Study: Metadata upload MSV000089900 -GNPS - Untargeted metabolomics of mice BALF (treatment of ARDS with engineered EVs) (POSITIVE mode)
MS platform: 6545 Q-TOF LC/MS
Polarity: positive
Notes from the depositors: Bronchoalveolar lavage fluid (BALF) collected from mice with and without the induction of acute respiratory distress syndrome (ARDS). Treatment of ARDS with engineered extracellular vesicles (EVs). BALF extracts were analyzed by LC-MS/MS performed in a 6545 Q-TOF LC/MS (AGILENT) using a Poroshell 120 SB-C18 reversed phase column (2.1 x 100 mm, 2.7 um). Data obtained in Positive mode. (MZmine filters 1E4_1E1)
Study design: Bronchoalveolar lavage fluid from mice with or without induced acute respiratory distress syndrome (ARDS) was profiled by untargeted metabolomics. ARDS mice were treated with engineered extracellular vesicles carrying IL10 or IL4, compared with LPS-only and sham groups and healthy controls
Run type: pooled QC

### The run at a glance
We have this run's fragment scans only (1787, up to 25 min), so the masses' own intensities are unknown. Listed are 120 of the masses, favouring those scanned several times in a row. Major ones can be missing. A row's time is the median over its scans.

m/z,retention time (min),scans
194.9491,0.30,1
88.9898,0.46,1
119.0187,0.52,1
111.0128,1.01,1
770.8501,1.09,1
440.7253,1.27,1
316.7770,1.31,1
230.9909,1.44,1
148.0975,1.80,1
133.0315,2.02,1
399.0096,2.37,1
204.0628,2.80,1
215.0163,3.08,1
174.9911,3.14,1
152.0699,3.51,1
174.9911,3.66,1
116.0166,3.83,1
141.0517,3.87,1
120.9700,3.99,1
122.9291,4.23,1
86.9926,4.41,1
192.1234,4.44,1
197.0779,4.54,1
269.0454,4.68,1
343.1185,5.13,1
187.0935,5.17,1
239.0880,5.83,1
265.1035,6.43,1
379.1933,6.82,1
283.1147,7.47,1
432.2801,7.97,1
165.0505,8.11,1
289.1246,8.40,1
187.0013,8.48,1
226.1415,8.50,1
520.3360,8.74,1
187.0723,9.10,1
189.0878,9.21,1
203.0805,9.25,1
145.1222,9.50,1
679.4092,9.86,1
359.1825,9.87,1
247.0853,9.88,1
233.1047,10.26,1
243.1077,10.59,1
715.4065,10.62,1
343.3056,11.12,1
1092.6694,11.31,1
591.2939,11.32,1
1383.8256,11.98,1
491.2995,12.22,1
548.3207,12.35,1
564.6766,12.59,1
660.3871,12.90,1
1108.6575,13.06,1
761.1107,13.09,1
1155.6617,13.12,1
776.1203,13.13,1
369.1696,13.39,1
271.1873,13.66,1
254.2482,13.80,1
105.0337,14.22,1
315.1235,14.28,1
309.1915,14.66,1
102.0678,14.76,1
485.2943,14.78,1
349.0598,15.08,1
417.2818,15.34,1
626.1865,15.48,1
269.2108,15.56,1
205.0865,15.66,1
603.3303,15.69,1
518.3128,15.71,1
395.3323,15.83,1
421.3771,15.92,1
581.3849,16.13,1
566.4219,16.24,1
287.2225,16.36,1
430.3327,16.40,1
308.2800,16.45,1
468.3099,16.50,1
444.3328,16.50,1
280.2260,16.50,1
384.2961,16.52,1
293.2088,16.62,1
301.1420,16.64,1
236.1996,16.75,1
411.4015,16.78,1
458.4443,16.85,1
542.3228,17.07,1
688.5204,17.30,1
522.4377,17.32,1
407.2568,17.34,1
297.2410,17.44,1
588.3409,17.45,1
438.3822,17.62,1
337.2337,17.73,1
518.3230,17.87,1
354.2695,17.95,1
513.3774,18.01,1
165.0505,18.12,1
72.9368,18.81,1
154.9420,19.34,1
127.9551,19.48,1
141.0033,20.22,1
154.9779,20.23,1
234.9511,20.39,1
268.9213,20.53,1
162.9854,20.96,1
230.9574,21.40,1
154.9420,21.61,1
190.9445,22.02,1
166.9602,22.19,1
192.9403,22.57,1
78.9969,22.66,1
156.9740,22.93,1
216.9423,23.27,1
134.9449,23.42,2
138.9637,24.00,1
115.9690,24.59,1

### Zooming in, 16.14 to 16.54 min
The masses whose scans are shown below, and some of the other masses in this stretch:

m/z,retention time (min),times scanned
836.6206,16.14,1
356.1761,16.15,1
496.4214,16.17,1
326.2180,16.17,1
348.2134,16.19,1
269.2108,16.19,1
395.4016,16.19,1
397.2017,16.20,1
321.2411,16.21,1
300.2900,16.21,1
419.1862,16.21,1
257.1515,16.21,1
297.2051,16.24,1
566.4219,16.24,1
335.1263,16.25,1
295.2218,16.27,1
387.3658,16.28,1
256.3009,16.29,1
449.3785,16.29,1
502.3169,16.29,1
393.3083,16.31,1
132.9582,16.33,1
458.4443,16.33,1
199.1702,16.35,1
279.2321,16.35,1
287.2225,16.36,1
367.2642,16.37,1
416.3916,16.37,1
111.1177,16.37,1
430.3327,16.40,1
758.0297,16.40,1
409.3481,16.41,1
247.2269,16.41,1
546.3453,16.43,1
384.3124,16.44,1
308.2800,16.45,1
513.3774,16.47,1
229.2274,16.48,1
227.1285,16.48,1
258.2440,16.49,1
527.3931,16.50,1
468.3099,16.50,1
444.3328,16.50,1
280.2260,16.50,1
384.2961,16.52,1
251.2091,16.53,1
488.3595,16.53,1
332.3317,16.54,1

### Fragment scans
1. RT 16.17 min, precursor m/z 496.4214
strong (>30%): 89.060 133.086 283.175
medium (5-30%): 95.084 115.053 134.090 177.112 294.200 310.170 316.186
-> C26H58NO7+; most likely C26H54O7 as [M+NH4]+. No structure assigned.
Fragment ions: 283.175: C12H27O7+; 115.053: C9H7+; 95.084: C7H11+

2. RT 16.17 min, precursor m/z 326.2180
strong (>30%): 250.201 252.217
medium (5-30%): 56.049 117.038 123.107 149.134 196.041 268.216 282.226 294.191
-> Mass differences fit CH4O to 294.191, CO2 to 282.226, C2H2O3 to 252.217. No confident formula. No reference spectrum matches.

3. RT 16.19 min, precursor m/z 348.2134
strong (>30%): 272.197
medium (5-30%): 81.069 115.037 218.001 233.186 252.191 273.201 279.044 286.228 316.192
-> Ranked ion formulas (unconfirmed): C15H30N3O6+, score 0.25. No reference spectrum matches.

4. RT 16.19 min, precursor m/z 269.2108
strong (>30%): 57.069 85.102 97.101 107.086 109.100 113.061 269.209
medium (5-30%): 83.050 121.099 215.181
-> The ion is C16H29O3+.
Fragment ions: 269.209: precursor; 113.061: C6H9O2+; 109.100: C8H13+; 107.086: C8H11+; 97.101: C7H13+; 85.102: C6H13+; 57.069: C4H9+

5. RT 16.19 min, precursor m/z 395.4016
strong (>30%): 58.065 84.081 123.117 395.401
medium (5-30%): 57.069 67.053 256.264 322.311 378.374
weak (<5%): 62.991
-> [M+H]+ of C25H50N2O; a weak lead is N-(2,2,6,6-tetramethylpiperidin-4-yl)hexadecanamide, CCCCCCCCCCCCCCCC(=O)NC1CC(C)(C)NC(C)(C)C1 or something close to it. Likely class: Fatty Acyls.
Fragment ions: 395.401: precursor; 378.374: C25H48NO+ loss of NH3; 322.311: C21H40NO+ loss of C4H11N; 256.264: C16H34NO+; 123.117: C9H15+; 84.081: C5H10N+; 67.053: C5H7+; 58.065: C3H8N+; 57.069: C4H9+

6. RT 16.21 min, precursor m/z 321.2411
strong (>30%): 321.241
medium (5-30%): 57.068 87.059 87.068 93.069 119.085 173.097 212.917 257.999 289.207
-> No confident formula. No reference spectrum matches.

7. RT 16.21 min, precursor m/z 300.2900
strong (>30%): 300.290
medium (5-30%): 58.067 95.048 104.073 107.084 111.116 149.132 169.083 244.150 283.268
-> The ion is C18H38NO2+.

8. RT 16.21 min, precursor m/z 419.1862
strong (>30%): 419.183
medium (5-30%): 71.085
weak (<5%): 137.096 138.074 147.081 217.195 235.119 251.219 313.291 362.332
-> Tentative composition C24H28NaO5+. Another ion of the same compound would help confirm this.

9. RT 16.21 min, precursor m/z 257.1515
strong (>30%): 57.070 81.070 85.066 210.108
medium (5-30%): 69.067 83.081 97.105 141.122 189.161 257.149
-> No confident formula. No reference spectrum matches.

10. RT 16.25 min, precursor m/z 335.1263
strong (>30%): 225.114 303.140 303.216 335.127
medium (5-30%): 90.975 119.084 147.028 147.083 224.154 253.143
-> Tentative composition C19H20NaO4+. Another ion of the same compound would help confirm this.

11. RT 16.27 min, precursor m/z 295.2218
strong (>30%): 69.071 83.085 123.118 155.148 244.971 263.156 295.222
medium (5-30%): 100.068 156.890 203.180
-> Tentative composition C16H32NaO3+. Another ion of the same compound would help confirm this.

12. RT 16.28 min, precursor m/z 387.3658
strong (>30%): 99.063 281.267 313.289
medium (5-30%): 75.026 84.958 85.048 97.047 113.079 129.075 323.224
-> No confident formula. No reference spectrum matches.

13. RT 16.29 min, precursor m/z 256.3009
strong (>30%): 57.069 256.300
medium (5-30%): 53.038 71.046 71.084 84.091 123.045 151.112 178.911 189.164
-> Tentative composition C17H38N+.
Fragment ions: 256.300: precursor; 71.084: C5H11+; 57.069: C4H9+

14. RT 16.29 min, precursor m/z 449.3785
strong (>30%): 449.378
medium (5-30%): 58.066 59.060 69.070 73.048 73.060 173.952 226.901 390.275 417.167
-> No confident formula. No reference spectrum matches.

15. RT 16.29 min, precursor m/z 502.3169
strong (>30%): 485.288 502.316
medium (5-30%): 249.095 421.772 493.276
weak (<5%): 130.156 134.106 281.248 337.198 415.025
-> Likely CCCc1ccc(C2OC(C(O)CO)C3OC(c4ccc(CCC)cc4)OC(CCC)C3O2)cc1 (C29H40O6, [M+NH4]+). Likely class: Benzene and substituted derivatives. This scan alone may not settle the call.
Fragment ions: 502.316: precursor; 485.288: C29H41O6+ loss of NH3; 337.198: C19H29O5+; 281.248: C18H33O2+
Chance of each structure for C29H40O6 [M+NH4]+: CCCc1ccc(C2OC(C(O)CO)C3OC(c4ccc(CCC)cc4)OC(CCC)C3O2)cc1 (0.75); something else (0.25)

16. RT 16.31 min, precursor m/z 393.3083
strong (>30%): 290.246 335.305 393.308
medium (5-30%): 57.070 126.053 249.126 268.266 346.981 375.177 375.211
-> Likely Myristamidopropyl betaine, CCCCCCCCCCCCCC(=O)NCCC[N+](C)(C)CC(=O)[O-] or a close isomer (C21H42N2O3, [M+Na]+).
Fragment ions: 393.308: precursor; 57.070: C4H9+

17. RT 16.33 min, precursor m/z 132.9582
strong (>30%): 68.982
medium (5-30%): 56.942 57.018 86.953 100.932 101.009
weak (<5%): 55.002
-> Reads as inorganic or metal-containing ion.

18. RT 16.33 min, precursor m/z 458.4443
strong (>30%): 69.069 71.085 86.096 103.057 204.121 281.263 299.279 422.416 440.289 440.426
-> No confident formula. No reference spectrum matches.

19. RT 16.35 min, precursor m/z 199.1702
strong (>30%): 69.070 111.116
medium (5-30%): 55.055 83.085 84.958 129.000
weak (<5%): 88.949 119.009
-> The ion is C12H23O2+.
Fragment ions: 111.116: C8H15+ loss of C4H8O2; 83.085: C6H11+; 69.070: C5H9+; 55.055: C4H7+
Chance of each structure for C12H24O3 [M+H-H2O]+: CC(C)C(=O)OCC(C)(C)C(O)C(C)C (0.16); something else (0.84)

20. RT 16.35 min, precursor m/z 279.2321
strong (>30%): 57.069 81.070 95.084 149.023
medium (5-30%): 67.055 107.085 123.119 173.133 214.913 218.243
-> The ion is C18H31O2+. Likely class: Fatty Acyls.
Fragment ions: 107.085: C8H11+; 95.084: C7H11+; 81.070: C6H9+; 67.055: C5H7+; 57.069: C4H9+

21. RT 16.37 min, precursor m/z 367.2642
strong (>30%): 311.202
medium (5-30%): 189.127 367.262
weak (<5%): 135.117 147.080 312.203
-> Tentative composition C25H35O2+.
Fragment ions: 367.262: precursor; 311.202: C21H27O2+ loss of C4H8; 189.127: C13H17O+; 135.117: C10H15+

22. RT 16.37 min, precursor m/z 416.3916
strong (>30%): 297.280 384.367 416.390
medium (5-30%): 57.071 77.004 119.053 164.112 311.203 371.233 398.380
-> Mass differences fit H2O to 398.380. No confident formula. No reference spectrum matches.

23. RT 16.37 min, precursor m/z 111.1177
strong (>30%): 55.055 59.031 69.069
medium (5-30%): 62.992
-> The ion is C8H15+.
Fragment ions: 69.069: C5H9+ loss of C3H6; 55.055: C4H7+ loss of C4H8

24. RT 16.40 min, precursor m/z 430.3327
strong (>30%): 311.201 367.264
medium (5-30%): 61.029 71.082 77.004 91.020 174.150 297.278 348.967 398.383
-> Tentative composition C27H44NO3+.
Fragment ions: 367.264: C25H35O2+; 297.278: C19H37O2+; 61.029: C2H5O2+

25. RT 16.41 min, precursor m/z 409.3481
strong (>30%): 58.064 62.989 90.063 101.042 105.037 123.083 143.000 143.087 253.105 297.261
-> No confident formula. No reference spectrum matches.

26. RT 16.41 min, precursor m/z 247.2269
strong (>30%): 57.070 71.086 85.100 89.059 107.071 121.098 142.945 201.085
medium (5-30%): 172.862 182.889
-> C14H31O3+; most likely C14H30O3 as [M+H]+. No structure assigned.
Fragment ions: 107.071: C4H11O3+; 85.100: C6H13+; 71.086: C5H11+; 57.070: C4H9+
Chance of each structure for C14H30O3 [M+H]+: 2-(2-decoxyethoxy)ethanol, CCCCCCCCCCOCCOCCO (0.46); 2-[2-(7-methylnonoxy)ethoxy]ethanol, CCC(C)CCCCCCOCCOCCO (0.05); something else (0.49)

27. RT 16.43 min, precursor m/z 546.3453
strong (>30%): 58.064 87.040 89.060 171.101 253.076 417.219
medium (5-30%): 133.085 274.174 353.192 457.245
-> Tentative composition C24H52NO12+. The call may need more than this one scan.

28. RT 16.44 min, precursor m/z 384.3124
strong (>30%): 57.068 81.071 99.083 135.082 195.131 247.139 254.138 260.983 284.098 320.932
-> Tentative composition C22H42NO4+. This scan alone may not settle the call. Some main peaks are unassigned, so the spectrum may be mixed.

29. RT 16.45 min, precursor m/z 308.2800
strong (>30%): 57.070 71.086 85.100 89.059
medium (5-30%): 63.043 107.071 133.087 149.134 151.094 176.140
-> C16H38NO4+; most likely C16H34O4 as [M+NH4]+. No structure assigned. Likely class: Organooxygen compounds.
Fragment ions: 107.071: C4H11O3+; 85.100: C6H13+; 71.086: C5H11+; 63.043: C2H7O2+; 57.070: C4H9+
Chance of each structure for C16H34O4 [M+NH4]+: 2-[2-(2-decoxyethoxy)ethoxy]ethanol, CCCCCCCCCCOCCOCCOCCO (0.48); something else (0.52)

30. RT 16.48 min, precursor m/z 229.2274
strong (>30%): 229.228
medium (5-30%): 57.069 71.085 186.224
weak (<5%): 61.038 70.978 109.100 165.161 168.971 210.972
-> [M+H]+ of C13H28N2O; a weak lead is dodecylurea, CCCCCCCCCCCCNC(N)=O or something close to it. This scan alone may not settle the call.
Fragment ions: 229.228: precursor; 109.100: C8H13+; 71.085: C5H11+; 57.069: C4H9+

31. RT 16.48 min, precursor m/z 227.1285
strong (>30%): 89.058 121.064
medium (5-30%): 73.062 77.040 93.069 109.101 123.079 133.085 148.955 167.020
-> Likely 2-[2-(2-phenoxyethoxy)ethoxy]ethanol, OCCOCCOCCOc1ccccc1 (C12H18O4, [M+H]+). Likely class: Phenol ethers. This scan alone may not settle the call.
Fragment ions: 133.085: C6H13O3+ loss of C6H6O; 121.064: C8H9O+; 109.101: C8H13+; 93.069: C7H9+; 77.040: C6H5+ phenyl
Chance of each structure for C12H18O4 [M+H]+: 2-[2-(2-phenoxyethoxy)ethoxy]ethanol, OCCOCCOCCOc1ccccc1 (0.71); something else (0.29)

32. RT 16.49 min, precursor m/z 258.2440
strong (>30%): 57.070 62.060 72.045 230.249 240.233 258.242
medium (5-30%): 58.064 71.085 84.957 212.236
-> C15H32NO2+; most likely C15H31NO2 as [M+H]+. No structure assigned.
Fragment ions: 258.242: precursor; 240.233: C15H30NO+ loss of H2O; 230.249: C14H32NO+ loss of CO; 212.236: C14H30N+ loss of CH2O2; 72.045: C3H6NO+; 71.085: C5H11+; 62.060: C2H8NO+; 58.064: C3H8N+; 57.070: C4H9+
Chance of each structure for C15H31NO2 [M+H]+: CCCCCCCCCCCCN(C=O)CCO (in silico) (0.20); something else (0.80)

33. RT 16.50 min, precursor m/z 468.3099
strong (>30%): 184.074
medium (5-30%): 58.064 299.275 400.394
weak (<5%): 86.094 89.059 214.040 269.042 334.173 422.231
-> Tentative composition C22H47NO7P+. Likely class: Glycerophospholipids.
Fragment ions: 89.059: C4H9O2+; 58.064: C3H8N+

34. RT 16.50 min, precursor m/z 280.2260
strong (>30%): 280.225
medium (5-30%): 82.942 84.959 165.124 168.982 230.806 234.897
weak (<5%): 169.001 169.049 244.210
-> Appears at about the same time as scan 32, and together they fit one molecule, C15H31NO2, as [M+H]+ there and [M+Na]+ here. That would make the ion C15H31NNaO2+.

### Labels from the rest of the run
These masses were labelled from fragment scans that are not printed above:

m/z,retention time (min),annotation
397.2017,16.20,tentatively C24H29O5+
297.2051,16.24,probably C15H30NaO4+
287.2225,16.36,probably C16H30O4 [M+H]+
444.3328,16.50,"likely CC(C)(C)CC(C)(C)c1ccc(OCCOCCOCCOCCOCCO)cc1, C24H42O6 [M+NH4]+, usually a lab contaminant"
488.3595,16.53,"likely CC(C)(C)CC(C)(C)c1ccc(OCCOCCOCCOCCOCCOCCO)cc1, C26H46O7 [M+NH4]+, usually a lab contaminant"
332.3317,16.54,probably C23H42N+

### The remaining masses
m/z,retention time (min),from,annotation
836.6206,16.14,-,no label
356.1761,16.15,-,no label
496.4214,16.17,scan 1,probably C26H54O7 [M+NH4]+
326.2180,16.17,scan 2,no label
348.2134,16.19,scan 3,no label
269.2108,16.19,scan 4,C16H29O3+
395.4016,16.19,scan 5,"tentatively N-(2,2,6,6-tetramethylpiperidin-4-yl)hexadecanamide or an isomer, C25H50N2O [M+H]+, usually a lab contaminant"
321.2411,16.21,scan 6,no label
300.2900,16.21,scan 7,probably C18H38NO2+
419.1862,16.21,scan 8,tentatively C24H28NaO5+
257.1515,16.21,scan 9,no label
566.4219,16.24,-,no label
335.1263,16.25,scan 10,tentatively C19H20NaO4+
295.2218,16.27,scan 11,tentatively C16H32NaO3+
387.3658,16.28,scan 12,no label
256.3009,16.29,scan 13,tentatively C17H38N+
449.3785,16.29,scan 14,no label
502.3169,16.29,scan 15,"likely CCCc1ccc(C2OC(C(O)CO)C3OC(c4ccc(CCC)cc4)OC(CCC)C3O2)cc1, C29H40O6 [M+NH4]+"
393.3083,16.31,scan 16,"likely Myristamidopropyl betaine or an isomer, C21H42N2O3 [M+Na]+, usually a lab contaminant"
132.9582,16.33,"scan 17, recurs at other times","probably an inorganic or metal-containing ion (perhaps background, or a peak's tail)"
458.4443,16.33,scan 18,no label
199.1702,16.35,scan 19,C12H23O2+
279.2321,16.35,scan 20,C18H31O2+
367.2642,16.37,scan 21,tentatively C25H35O2+
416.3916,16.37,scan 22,no label
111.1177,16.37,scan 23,C8H15+
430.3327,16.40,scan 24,tentatively C27H44NO3+
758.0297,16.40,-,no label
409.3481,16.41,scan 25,no label
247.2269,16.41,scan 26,probably C14H30O3 [M+H]+
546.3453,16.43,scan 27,tentatively C24H52NO12+
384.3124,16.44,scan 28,tentatively C22H42NO4+ (the spectrum may be mixed)
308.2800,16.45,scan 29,probably C16H34O4 [M+NH4]+
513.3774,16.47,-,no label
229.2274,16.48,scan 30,"tentatively dodecylurea or an isomer, C13H28N2O [M+H]+, usually a lab contaminant"
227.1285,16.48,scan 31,"likely 2-[2-(2-phenoxyethoxy)ethoxy]ethanol, C12H18O4 [M+H]+, usually a lab contaminant"
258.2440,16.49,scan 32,probably C15H31NO2 [M+H]+
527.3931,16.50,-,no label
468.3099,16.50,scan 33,tentatively C22H47NO7P+
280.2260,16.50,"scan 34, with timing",probably [M+Na]+ of the molecule that gives 258.2440 (C15H31NO2)
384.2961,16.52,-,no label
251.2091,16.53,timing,"probably [M+Na]+ of the molecule that gives 229.2274 (tentatively dodecylurea or an isomer), usually a lab contaminant"

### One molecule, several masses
- At 16.48 min, 2 masses probably come from one molecule, tentatively dodecylurea or an isomer (C13H28N2O), usually a lab contaminant: 229.2274 [M+H]+ and 251.2091 [M+Na]+.
- At 16.49 min, 2 masses probably come from one molecule, C15H31NO2: 258.2440 [M+H]+ and 280.2260 [M+Na]+.